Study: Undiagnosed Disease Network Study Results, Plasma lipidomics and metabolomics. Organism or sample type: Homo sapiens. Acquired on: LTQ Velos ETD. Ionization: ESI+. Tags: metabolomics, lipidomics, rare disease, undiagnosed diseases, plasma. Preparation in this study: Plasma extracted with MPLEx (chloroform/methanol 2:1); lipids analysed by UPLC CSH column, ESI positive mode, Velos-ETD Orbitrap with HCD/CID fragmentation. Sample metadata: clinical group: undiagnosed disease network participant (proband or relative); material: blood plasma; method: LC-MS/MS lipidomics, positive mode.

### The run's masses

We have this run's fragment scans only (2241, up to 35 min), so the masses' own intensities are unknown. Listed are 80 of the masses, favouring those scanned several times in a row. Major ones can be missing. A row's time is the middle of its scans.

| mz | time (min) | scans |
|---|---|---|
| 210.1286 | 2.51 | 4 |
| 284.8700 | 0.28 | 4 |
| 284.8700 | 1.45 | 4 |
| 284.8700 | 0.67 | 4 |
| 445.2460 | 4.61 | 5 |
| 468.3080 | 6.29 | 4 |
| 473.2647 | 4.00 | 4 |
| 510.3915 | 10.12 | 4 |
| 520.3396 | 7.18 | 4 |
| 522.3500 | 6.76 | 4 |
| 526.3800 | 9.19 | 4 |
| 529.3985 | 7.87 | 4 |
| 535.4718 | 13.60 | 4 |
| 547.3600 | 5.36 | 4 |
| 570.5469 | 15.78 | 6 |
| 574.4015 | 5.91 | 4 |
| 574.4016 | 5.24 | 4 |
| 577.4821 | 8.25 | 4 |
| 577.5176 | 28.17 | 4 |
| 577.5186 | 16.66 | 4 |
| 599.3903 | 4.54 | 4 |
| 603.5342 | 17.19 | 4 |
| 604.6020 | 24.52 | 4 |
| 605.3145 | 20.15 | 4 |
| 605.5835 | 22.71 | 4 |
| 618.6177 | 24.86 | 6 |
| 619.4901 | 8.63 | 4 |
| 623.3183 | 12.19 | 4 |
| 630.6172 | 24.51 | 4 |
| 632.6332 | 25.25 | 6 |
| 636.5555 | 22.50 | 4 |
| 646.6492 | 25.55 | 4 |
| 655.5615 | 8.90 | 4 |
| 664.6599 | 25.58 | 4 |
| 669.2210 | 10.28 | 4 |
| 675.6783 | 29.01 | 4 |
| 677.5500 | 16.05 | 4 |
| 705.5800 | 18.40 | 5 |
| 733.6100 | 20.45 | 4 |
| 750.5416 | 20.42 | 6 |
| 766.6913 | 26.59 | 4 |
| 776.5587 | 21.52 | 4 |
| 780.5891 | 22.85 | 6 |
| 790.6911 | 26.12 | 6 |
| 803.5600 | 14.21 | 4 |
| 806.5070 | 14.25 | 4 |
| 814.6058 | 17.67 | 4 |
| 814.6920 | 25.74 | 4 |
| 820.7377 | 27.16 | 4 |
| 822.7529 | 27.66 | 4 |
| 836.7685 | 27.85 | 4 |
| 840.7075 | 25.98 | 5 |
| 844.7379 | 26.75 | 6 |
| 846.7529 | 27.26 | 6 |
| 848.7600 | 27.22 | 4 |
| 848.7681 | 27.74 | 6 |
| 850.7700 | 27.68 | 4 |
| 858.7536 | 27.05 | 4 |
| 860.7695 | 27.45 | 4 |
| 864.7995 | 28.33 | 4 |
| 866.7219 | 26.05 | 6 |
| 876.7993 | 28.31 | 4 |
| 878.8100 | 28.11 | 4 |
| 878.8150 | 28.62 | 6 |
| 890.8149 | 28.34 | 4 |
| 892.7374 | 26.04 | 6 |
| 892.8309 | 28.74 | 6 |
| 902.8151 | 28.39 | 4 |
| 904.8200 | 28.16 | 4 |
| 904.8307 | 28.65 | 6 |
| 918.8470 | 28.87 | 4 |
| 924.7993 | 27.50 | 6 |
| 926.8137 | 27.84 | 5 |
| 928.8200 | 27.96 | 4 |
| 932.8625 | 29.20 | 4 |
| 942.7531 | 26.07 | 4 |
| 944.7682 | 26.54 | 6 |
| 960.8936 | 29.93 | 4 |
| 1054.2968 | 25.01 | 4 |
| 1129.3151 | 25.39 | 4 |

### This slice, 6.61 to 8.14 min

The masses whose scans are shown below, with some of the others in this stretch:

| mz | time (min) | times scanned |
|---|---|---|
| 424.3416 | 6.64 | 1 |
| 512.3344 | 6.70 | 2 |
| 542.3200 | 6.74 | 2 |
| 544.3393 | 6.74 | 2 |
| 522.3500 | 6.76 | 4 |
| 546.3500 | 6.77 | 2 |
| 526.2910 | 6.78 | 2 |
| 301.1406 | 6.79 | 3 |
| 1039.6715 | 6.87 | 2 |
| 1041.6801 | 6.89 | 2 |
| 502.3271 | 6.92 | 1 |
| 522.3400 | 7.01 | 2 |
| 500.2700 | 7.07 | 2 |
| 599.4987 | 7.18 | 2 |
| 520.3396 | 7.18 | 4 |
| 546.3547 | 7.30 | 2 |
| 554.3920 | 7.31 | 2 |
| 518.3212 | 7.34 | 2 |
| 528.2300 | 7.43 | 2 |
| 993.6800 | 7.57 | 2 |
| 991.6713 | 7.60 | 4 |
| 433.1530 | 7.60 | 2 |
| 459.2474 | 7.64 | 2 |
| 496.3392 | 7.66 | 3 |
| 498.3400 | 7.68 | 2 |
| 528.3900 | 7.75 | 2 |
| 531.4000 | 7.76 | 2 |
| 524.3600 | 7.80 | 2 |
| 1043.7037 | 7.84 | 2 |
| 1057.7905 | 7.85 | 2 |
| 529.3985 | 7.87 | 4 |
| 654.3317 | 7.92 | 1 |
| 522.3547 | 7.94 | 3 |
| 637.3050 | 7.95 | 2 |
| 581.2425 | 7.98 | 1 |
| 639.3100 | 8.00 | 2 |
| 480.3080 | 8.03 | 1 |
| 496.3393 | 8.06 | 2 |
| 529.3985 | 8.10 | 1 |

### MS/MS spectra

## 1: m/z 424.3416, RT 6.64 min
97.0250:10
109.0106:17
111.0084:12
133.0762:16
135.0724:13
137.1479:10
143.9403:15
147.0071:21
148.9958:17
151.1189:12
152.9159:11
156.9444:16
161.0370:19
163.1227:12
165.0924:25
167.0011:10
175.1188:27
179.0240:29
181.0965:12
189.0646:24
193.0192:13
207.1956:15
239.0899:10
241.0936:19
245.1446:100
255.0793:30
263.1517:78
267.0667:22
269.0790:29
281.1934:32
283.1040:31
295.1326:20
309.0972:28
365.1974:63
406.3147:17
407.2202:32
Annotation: Ion formula probably C25H46NO4+. This scan alone may not settle the call. Much of the strong signal is not assigned to this ion.

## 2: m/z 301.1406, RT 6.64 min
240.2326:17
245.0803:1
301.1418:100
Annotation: The ion is C16H22NaO4+. Another ion of the same compound would help confirm this.

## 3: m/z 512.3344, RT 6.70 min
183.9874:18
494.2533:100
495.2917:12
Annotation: The ion is C24H51NO8P+. This scan alone may not settle the call. Much of the strong signal is not assigned to this ion.

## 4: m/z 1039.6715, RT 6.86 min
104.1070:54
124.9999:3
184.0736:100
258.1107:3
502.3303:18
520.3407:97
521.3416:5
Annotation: Ion formula probably C52H101N2O14P2+. (p = 0.84). Class: Glycerophospholipids.
Peak formulas, by exact mass:
184.0736: C5H15NO4P+
104.1070: C5H14NO+

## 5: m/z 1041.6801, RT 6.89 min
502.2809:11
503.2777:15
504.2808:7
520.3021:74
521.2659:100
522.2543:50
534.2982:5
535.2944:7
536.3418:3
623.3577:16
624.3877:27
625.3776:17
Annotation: Ion formula probably C52H101N2O14P2+. What was isolated is the M+2 isotope of that ion.

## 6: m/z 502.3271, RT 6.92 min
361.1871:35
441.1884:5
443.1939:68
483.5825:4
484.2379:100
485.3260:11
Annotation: Ion formula probably C26H49NO6P+. This scan alone may not settle the call. Much of the strong signal is not assigned to this ion.

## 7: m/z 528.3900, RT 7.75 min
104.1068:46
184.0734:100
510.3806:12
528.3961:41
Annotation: Neutral losses: H2O to 510.3806. Low-mass fragments fit 104.1068 C5H14NO+. Often a marker: 104.1068 (choline); isomers are possible.

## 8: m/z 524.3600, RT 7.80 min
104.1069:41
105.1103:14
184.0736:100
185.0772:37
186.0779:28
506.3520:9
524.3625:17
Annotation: Ion formula probably C26H53NO7P+. What was isolated is the M+2 isotope of that ion. (p = 0.68)

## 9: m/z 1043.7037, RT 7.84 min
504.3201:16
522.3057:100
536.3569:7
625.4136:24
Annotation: The ion is C52H105N2O14P2+. This scan alone may not settle the call. Much of the strong signal is not assigned to this ion.

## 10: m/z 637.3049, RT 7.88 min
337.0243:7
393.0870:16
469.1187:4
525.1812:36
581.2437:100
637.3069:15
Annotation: Ion formula probably C33H51O8P2+. Another ion of the same compound would help confirm this. (p = 0.70).
Peak formulas, by exact mass:
637.3069: precursor
581.2437: C29H43O8P2+ (loss of C4H8)
525.1812: C25H35O8P2+ (loss of C8H16)
469.1187: C21H27O8P2+ (loss of C12H24)
393.0870: C15H23O8P2+
337.0243: C11H15O8P2+

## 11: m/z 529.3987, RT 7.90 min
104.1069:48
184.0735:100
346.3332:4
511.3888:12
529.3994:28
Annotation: Ranked ion formulas (unconfirmed): C25H58N2O7P+, score 0.08. Neutral losses: H2O to 511.3888. Low-mass fragments fit 104.1069 C5H14NO+. Often a marker: 104.1069 (choline); isomers are possible.

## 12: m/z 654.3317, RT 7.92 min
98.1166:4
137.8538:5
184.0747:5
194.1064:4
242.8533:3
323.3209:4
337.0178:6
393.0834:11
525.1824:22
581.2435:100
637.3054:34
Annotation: Ion formula probably C33H54NO8P2+. (p = 0.58).
Peak formulas, by exact mass:
637.3054: C33H51O8P2+ (loss of NH3)
581.2435: C29H43O8P2+ (loss of C4H11N)
525.1824: C25H35O8P2+ (loss of C8H19N)
337.0178: C18H11O3P2+
Possible structures for C33H50O8P2 [M+NH4]+ (probability):
CC(C)(C)c1ccc(OP2(=O)OCC3(CO2)COP(=O)(Oc2ccc(C(C)(C)C)cc2C(C)(C)C)OC3)c(C(C)(C)C)c1, p=33%
something else, p=67%

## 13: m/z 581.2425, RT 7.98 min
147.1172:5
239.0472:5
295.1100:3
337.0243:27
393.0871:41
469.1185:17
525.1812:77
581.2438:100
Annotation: Ranked ion formulas (unconfirmed): C29H43O8P2+, score 0.18. Neutral losses: C4H8 to 525.1812. Low-mass fragments fit 147.1172 C11H15+.

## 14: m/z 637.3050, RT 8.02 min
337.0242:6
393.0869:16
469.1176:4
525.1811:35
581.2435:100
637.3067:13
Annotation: Ion formula probably C33H51O8P2+. Another ion of the same compound would help confirm this. (p = 0.70).
Peak formulas, by exact mass:
637.3067: precursor
581.2435: C29H43O8P2+ (loss of C4H8)
525.1811: C25H35O8P2+ (loss of C8H16)
469.1176: C21H27O8P2+ (loss of C12H24)
393.0869: C15H23O8P2+
337.0242: C11H15O8P2+

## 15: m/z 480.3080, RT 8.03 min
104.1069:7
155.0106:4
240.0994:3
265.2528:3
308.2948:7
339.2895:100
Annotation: lysophosphatidylethanolamine; LPE 18:1; C23H46NO7P; [M+H]+.
Peak formulas, by exact mass:
339.2895: C21H39O3+ (loss of C2H8NO4P)
308.2948: C20H38NO+ (loss of C3H9O6P)

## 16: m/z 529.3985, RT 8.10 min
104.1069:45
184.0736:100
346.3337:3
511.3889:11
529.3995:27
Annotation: Ranked ion formulas (unconfirmed): C32H53N2O4+, score 0.83. If right, neutral C32H52N2O4, [M+H]+. Assuming C32H53N2O4+: fragments: 511.3889 C32H51N2O3+, 104.1069 C5H14NO+. Neutral losses: H2O to 511.3889.

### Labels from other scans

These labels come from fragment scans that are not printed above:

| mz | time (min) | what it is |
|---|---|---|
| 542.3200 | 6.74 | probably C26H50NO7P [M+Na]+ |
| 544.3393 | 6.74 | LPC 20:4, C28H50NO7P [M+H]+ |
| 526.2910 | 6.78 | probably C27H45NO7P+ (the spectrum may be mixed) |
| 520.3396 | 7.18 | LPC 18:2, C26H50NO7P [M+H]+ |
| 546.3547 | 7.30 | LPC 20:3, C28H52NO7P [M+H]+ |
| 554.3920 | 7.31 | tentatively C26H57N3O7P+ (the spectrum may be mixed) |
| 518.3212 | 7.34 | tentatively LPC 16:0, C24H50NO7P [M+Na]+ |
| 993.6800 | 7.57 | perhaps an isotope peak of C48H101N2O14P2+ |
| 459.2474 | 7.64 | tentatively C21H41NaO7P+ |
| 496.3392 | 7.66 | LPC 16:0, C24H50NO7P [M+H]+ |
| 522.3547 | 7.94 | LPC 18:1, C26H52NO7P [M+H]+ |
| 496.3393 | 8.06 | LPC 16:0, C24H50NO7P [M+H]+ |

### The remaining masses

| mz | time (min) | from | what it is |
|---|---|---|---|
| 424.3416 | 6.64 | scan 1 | tentatively C25H46NO4+ (the spectrum may be mixed) |
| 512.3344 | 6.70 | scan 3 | probably C24H51NO8P+ (the spectrum may be mixed) |
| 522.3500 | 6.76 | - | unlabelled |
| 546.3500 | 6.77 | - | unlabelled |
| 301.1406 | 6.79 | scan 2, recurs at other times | probably C16H22NaO4+ (perhaps background, or a peak's tail) |
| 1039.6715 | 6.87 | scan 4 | tentatively C52H101N2O14P2+ |
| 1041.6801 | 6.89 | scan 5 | perhaps an isotope peak of C52H101N2O14P2+ |
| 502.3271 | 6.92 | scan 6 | tentatively C26H49NO6P+ (the spectrum may be mixed) |
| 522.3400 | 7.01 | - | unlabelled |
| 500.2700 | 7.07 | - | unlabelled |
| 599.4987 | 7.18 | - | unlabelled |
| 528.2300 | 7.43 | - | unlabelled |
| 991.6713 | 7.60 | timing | probably [2M+H]+ of the molecule that gives 496.3392 (LPC 16:0) |
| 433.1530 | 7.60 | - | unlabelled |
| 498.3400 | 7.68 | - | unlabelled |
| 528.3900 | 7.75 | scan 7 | unlabelled |
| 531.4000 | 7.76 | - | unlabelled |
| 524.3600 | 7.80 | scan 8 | perhaps an isotope peak of C26H53NO7P+ |
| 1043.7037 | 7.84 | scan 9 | probably C52H105N2O14P2+ (the spectrum may be mixed) |
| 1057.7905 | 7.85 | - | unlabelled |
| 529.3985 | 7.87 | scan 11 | unlabelled |
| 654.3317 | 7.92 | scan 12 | tentatively C33H54NO8P2+ |
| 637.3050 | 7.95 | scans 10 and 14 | tentatively C33H51O8P2+ |
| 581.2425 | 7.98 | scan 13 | unlabelled |
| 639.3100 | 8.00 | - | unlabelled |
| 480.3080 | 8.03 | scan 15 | LPE 18:1, C23H46NO7P [M+H]+ |
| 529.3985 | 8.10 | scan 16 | unlabelled |

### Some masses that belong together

- At 7.66 min, 2 masses probably come from one molecule, LPC 16:0 (C24H50NO7P): 496.3392 [M+H]+ and 991.6713 [2M+H]+.